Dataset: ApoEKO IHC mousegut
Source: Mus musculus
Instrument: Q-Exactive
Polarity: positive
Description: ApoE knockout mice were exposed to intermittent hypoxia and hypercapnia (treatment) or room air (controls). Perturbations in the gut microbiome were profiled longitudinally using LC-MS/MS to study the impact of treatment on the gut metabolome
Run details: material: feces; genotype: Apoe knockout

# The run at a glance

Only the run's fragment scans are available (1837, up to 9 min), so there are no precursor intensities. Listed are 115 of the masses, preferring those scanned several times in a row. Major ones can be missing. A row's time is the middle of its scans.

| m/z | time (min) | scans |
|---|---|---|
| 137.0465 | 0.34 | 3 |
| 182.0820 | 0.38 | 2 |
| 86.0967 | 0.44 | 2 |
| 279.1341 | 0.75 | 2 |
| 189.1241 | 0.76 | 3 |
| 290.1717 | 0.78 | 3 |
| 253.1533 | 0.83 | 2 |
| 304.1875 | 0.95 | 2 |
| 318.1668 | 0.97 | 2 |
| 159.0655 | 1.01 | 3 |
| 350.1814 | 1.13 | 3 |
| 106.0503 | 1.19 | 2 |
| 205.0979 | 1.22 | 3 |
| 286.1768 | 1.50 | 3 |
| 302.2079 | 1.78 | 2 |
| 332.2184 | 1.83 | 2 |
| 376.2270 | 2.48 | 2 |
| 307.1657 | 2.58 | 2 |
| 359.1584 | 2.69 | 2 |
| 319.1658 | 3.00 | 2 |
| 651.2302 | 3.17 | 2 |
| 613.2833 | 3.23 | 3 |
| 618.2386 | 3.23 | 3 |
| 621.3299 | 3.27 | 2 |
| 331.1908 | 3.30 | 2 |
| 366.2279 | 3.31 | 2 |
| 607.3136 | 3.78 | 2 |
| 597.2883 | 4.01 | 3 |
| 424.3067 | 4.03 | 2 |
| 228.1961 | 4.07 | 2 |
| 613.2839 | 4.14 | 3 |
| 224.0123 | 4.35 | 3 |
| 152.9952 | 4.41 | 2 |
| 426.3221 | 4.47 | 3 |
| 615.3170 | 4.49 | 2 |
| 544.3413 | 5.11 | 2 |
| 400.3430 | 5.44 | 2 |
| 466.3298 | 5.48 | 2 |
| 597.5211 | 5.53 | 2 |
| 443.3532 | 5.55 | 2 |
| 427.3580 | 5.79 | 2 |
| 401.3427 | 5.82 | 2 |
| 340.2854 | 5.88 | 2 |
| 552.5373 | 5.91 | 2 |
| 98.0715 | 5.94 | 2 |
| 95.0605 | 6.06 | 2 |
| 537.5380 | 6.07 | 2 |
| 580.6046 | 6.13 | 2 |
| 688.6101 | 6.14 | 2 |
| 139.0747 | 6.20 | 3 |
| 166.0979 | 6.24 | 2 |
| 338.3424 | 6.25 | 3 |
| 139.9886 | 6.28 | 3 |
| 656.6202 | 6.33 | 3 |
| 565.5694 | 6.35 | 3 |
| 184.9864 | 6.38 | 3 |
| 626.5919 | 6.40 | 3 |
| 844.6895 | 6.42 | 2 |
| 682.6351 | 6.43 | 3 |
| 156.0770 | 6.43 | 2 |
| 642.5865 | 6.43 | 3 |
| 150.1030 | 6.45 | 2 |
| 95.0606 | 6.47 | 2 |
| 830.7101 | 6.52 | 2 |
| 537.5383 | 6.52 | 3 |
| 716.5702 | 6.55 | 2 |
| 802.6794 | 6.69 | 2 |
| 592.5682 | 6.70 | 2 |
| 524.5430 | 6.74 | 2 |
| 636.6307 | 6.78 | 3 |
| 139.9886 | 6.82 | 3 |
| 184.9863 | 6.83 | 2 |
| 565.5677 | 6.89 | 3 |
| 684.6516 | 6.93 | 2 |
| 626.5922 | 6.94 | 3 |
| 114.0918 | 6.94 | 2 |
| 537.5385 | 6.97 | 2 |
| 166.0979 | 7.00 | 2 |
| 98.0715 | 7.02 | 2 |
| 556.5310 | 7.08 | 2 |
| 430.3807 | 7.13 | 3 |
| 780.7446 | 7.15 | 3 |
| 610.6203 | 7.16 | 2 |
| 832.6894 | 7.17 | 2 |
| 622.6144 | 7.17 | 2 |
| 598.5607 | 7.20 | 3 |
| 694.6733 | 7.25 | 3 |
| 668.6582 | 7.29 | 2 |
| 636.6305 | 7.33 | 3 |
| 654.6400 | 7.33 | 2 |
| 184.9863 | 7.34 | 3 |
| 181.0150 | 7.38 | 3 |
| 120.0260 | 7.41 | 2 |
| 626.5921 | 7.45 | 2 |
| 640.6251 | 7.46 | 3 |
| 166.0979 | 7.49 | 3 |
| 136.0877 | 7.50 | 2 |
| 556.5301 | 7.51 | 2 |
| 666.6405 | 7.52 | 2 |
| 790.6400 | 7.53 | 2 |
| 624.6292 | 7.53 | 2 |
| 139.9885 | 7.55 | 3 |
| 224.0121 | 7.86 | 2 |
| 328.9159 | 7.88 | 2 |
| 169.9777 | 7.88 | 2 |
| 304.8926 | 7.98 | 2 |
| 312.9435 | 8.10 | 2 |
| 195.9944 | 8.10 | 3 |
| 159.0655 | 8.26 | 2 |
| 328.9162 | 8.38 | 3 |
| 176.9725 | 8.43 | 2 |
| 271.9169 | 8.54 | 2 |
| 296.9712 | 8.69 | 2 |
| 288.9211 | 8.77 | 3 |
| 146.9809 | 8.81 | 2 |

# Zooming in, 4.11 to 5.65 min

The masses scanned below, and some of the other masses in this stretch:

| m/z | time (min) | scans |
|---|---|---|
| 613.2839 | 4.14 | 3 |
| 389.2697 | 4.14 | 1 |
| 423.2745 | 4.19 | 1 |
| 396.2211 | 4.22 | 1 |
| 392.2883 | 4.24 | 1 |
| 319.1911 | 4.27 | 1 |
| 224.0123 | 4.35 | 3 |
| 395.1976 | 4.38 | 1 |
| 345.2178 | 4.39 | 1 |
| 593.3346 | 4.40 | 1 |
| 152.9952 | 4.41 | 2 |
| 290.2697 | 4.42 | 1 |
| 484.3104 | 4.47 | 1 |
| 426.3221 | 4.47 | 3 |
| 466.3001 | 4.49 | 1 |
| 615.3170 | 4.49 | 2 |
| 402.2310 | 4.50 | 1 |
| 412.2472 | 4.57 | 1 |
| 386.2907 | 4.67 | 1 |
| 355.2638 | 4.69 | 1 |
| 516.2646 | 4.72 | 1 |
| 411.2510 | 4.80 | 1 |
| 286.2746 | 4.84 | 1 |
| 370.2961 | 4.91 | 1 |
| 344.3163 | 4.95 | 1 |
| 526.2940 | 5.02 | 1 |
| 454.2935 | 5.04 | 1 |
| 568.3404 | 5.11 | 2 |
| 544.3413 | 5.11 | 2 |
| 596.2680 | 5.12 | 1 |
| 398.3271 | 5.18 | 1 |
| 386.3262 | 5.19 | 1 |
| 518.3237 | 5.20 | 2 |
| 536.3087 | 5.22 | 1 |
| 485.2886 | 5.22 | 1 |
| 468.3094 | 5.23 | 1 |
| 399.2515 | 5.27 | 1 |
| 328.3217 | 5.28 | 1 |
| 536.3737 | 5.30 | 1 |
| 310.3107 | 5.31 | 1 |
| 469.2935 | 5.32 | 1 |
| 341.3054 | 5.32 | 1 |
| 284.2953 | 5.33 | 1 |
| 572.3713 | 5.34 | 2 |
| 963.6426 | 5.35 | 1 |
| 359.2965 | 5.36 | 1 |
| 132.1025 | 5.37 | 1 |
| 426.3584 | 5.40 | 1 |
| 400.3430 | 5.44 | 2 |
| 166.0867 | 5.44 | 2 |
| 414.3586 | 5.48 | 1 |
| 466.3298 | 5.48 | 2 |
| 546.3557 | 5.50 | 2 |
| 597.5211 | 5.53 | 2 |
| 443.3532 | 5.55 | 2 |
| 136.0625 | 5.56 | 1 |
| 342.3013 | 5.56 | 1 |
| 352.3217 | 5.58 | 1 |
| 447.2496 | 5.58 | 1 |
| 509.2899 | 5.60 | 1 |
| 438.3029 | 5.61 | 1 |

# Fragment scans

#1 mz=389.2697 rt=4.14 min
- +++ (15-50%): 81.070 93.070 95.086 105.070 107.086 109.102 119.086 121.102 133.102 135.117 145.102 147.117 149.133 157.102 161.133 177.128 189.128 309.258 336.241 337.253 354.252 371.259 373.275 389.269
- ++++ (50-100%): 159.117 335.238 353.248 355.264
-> Ion formula C24H37O4+; adduct and structure open. Class: Steroids and steroid derivatives.

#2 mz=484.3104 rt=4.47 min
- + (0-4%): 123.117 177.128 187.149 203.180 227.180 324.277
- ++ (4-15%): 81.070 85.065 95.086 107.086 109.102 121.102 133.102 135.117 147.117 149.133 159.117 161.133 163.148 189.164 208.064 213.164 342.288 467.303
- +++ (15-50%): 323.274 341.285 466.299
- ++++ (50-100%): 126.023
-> Putatively Taurolithocholic acid (C26H45NO5S, [M+H]+): C12CCC3(C)C(C(C)CCC(=O)NCCS(=O)(=O)O)CCC3C1CCC1CC(O)CCC12C. (Lipids and lipid-like molecules / Steroids and steroid derivatives)

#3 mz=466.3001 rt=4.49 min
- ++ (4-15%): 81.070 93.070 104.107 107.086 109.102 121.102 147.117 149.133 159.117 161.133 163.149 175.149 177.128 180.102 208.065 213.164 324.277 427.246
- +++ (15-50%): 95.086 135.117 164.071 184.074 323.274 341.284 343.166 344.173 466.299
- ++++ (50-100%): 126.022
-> Comes out with scan 2, and together they fit one molecule, C26H45NO5S, as [M+H]+ there and [M+H-H2O]+ here. The ion is then C26H44NO4S+.

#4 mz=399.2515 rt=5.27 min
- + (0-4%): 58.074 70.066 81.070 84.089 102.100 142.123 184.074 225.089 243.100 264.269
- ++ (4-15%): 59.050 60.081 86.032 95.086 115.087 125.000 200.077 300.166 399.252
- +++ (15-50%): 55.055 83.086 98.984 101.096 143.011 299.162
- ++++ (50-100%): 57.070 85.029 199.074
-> [M+H]+ of C18H39O7P: Tri(butoxyethyl)phosphate, CCCCOCCOP(=O)(OCCOCCCC)OCCOCCCC. Class: Organic phosphoric acids and derivatives.
Structure candidates for C18H39O7P [M+H]+, most likely first:
  Tri(butoxyethyl)phosphate, CCCCOCCOP(=O)(OCCOCCCC)OCCOCCCC (0.93)
  other (0.07)

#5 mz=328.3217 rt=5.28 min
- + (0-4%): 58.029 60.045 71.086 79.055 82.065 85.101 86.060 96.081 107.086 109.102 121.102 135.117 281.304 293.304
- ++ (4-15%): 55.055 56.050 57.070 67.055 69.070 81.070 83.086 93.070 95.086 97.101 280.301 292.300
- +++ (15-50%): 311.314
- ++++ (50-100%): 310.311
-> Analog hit: SPB 17:1;O2 | [M+H]+ | delta +42.0470 | +C3H6. That gives C20H41NO2 ([M+H]+). Most simply C3H6 more (longer chain), position undetermined. The formula is firmer than the structure.

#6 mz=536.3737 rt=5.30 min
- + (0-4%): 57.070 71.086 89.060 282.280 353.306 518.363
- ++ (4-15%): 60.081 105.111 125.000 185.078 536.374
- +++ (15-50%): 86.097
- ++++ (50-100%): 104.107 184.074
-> Level 3: LPC 19:1 | C27H54NO7P | [M+H]+. The chain is known only by its carbons and double bonds.

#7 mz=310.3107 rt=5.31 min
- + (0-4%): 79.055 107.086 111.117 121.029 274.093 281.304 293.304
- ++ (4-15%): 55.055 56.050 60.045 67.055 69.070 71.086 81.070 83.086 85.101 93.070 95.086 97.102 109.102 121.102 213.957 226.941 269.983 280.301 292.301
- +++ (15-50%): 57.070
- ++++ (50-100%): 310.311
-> Appears at about the same time as scan 5, and the two masses fit one molecule, C20H41NO2, as [M+H]+ there and [M+H-H2O]+ here. So this ion is probably C20H40NO+.

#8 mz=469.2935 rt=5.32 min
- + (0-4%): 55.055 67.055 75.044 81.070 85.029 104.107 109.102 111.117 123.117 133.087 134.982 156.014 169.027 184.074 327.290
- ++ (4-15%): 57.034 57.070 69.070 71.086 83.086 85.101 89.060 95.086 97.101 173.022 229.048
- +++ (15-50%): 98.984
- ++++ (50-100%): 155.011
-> Lipid LPG O-16:1 (C22H45O8P, [M+H]+); chains and positions are not fixed.

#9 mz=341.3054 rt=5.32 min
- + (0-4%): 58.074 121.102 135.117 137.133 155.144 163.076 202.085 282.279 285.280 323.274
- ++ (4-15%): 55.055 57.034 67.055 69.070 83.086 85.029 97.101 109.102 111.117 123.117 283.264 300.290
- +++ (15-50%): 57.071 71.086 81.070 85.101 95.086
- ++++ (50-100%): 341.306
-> Ion formula C21H41O3+; adduct and structure open. Class: Glycerolipids. Possibly formed in the source.

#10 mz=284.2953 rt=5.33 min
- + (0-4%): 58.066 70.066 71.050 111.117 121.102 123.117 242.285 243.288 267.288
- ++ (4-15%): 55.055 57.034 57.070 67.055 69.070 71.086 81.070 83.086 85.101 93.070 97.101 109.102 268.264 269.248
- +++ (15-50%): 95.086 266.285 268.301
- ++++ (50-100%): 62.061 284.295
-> Ion formula C18H38NO+; adduct and structure open.
Structure candidates for C18H37NO [M+H]+, most likely first:
  2-(hexadec-1-enylamino)ethanol, CCCCCCCCCCCCCCC=CNCCO (0.18)
  2-aminooctadec-3-en-1-ol, CCCCCCCCCCCCCCC=CC(N)CO (0.07)
  other (0.75)

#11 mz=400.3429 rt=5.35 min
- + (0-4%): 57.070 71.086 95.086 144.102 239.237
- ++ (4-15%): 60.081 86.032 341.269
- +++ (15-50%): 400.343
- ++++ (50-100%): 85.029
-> Ion formula C23H46NO4+; adduct and structure open. Class: Fatty Acyls.

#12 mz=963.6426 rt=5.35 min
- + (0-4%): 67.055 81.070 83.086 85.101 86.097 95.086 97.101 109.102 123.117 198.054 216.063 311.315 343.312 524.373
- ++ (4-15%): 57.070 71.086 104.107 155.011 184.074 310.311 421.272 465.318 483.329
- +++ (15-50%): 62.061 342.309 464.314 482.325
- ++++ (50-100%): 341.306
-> Ion formula C46H97N2O14P2+; adduct and structure open. Class: Glycerophospholipids.

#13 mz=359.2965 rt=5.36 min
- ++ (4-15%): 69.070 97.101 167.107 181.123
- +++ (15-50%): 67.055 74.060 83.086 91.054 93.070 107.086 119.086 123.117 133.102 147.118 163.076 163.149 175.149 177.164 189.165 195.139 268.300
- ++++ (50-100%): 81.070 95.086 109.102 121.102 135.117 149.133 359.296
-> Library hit: Lithocholic acid; C24H40O3; [M+H-H2O]+; C1CC2(C)C(CCC3C2CCC2(C)C(C(C)CCC(=O)O)CCC32)CC1O. (Lipids and lipid-like molecules / Steroids and steroid derivatives)

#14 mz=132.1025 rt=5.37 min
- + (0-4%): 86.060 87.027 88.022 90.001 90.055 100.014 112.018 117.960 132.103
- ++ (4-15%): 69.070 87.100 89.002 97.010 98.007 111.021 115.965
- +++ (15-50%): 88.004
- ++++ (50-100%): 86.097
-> Likely formula C6H13NO2 ([M+H]+, ion C6H14NO2+). Class: Carboxylic acids and derivatives.
Structure candidates for C6H13NO2 [M+H]+, most likely first:
  Leucine, CC(C)CC(N)C(=O)O (0.13)
  Isoleucine, CCC(C)C(N)C(=O)O (0.06)
  Norleucine, CCCCC(N)C(=O)O (0.04)
  other (0.77)

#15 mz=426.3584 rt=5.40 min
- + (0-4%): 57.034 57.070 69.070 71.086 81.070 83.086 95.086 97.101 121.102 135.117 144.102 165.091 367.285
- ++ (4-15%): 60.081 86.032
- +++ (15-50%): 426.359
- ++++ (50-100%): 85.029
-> Ion formula C25H48NO4+; adduct and structure open. Class: Fatty Acyls.

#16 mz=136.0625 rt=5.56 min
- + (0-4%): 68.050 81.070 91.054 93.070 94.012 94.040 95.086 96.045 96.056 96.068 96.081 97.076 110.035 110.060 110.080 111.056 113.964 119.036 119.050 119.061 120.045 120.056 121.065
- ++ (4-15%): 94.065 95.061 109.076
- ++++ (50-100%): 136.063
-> Best ion formula, uncertain: C5H6N5+.

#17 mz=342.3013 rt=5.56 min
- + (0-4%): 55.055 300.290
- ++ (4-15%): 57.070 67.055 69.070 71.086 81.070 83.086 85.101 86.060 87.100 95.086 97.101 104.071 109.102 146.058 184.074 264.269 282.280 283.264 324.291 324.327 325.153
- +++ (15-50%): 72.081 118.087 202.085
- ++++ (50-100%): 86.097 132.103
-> [M+H]+ of C20H39NO3; a weak lead is Leu-C14:0, CCCCCCCCCCCCCC(=O)NC(CC(C)C)C(=O)O or something close to it. Class: Carboxylic acids and derivatives.

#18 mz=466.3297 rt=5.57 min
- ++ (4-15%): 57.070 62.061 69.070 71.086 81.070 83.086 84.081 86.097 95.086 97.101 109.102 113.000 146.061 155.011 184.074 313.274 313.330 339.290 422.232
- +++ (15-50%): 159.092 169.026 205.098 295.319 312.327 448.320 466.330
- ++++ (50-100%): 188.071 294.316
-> Likely formula C23H48NO6P ([M+H]+, ion C23H49NO6P+). Class: Glycerophospholipids.

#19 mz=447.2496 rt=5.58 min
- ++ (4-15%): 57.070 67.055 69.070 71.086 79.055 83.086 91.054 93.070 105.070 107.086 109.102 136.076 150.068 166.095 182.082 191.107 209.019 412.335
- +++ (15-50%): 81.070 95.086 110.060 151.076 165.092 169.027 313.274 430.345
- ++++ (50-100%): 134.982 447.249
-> Small ions: 136.076 C8H10NO+, 110.060 C6H8NO+, 95.086 C7H11+, 81.070 C6H9+, 57.070 C4H9+.

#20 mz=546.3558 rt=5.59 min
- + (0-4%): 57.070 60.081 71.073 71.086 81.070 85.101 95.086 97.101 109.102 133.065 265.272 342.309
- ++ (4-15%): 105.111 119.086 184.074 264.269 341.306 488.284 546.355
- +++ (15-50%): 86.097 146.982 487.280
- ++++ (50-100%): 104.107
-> Likely formula C26H54NO7P ([M+Na]+, ion C26H54NNaO7P+). Class: Glycerophospholipids.

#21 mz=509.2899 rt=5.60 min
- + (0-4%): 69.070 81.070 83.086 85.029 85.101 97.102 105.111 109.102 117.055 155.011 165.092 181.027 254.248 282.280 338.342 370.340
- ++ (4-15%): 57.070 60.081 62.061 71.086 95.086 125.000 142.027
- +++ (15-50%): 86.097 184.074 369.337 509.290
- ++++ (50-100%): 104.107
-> Small ions: 104.107 C5H14NO+, 86.097 C5H12N+, 62.061 C2H8NO+, 57.070 C4H9+.

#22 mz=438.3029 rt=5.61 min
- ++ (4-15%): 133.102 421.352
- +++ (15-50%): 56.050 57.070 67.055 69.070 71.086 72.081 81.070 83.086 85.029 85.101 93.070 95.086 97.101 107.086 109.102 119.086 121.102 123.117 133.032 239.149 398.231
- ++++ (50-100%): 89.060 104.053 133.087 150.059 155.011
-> Small ions: 133.087 C6H13O3+, 95.086 C7H11+, 89.060 C4H9O2+, 85.029 C4H5O2+, 71.086 C5H11+.

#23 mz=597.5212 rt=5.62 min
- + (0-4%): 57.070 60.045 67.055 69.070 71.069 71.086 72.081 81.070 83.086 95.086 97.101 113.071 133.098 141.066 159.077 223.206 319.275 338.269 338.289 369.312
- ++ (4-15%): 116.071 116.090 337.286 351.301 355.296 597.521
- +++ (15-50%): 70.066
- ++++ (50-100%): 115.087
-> Likely formula C35H68N2O5 ([M+H]+, ion C35H69N2O5+). Class: Carboxylic acids and derivatives.
Structure candidates for C35H68N2O5 [M+H]+, most likely first:
  CCCCCCCCCCCCC(CC(=O)NC(CCCN)C(=O)O)OC(=O)CCCCCCCCCCCC(C)C (in silico) (0.10)
  CC(C)CCCCCCCCCCCC(=O)OC(CCCCCCCCCC(C)C)CC(=O)NC(CCCN)C(=O)O (in silico) (0.05)
  CCCCCCCCCCCCCCC(=O)OC(CCCCCCC)CCCCCCC(=O)NC(CCCN)C(=O)O (0.03)
  5-amino-2-(9-undecanoyloxynonadecanoylamino)pentanoic acid, CCCCCCCCCCC(=O)OC(CCCCCCCCCC)CCCCCCCC(=O)NC(CCCN)C(=O)O (0.03)
  other (0.79)

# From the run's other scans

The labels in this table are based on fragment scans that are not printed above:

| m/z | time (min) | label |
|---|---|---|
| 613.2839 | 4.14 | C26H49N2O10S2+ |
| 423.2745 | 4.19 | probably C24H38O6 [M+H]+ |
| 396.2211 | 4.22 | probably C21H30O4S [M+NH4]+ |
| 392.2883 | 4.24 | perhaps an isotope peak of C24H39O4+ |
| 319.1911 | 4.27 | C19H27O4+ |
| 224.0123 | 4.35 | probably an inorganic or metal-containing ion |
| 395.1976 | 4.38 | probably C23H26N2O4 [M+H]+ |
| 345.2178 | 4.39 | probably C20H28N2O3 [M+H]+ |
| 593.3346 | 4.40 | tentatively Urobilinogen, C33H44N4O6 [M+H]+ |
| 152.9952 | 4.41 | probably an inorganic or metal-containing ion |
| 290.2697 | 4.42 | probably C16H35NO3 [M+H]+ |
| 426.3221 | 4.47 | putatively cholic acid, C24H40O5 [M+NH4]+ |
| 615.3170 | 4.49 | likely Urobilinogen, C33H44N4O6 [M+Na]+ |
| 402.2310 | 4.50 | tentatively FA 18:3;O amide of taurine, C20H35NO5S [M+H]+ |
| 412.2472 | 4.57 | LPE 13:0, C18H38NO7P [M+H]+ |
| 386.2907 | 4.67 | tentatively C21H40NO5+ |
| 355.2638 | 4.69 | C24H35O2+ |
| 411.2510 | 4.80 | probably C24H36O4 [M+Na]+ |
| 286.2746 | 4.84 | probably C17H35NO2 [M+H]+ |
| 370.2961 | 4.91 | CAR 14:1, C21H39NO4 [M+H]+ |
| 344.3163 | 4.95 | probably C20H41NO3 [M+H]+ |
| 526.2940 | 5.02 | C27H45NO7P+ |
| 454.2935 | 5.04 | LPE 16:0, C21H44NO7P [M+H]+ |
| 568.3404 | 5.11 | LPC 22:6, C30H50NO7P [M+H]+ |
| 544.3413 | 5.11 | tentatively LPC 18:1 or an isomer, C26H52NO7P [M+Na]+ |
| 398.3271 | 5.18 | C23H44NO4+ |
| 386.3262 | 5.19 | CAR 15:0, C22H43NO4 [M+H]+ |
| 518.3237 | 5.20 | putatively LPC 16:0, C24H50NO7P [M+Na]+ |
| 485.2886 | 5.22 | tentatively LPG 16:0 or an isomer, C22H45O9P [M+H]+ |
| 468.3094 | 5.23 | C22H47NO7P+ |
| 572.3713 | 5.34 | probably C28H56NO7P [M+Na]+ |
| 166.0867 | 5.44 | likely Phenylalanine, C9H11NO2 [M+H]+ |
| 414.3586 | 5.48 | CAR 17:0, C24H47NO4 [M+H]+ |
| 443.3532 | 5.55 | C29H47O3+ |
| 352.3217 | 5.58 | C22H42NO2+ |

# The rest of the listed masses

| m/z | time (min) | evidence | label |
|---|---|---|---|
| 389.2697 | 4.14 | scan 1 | C24H37O4+ |
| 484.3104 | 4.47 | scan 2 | putatively Taurolithocholic acid, C26H45NO5S [M+H]+ |
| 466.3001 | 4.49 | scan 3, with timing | probably [M+H-H2O]+ of the molecule that gives 484.3104 (putatively Taurolithocholic acid) |
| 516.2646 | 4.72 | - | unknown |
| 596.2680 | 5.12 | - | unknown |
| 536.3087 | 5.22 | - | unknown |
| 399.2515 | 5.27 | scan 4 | Tri(butoxyethyl)phosphate, C18H39O7P [M+H]+, usually a lab contaminant |
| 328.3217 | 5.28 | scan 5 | probably C20H41NO2 [M+H]+ |
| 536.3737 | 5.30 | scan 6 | LPC 19:1, C27H54NO7P [M+H]+ |
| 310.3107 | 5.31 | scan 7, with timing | probably [M+H-H2O]+ of the molecule that gives 328.3217 (C20H41NO2) |
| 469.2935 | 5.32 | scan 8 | LPG O-16:1, C22H45O8P [M+H]+ |
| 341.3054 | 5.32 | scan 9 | C21H41O3+ |
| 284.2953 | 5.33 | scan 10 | C18H38NO+ |
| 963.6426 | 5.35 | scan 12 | C46H97N2O14P2+ |
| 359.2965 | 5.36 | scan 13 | putatively Lithocholic acid, C24H40O3 [M+H-H2O]+ |
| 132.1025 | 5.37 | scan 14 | probably C6H13NO2 [M+H]+ |
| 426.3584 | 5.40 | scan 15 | C25H48NO4+ |
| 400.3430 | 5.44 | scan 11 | C23H46NO4+ |
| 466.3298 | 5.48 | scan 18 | probably C23H48NO6P [M+H]+ |
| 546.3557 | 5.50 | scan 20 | probably C26H54NO7P [M+Na]+ |
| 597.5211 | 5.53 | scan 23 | probably C35H68N2O5 [M+H]+ |
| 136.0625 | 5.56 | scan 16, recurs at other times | tentatively C5H6N5+ (perhaps background, or a peak's tail) |
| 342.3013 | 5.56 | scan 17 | tentatively Leu-C14:0 or an isomer, C20H39NO3 [M+H]+ |
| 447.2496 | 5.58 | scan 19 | unknown |
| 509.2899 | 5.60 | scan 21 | unknown |
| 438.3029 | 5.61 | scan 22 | unknown |

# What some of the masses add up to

- At 4.47 min, 2 masses probably come from one molecule, putatively Taurolithocholic acid (C26H45NO5S): 484.3104 [M+H]+ and 466.3001 [M+H-H2O]+.
- At 5.28 min, 2 masses probably come from one molecule, C20H41NO2: 328.3217 [M+H]+ and 310.3107 [M+H-H2O]+.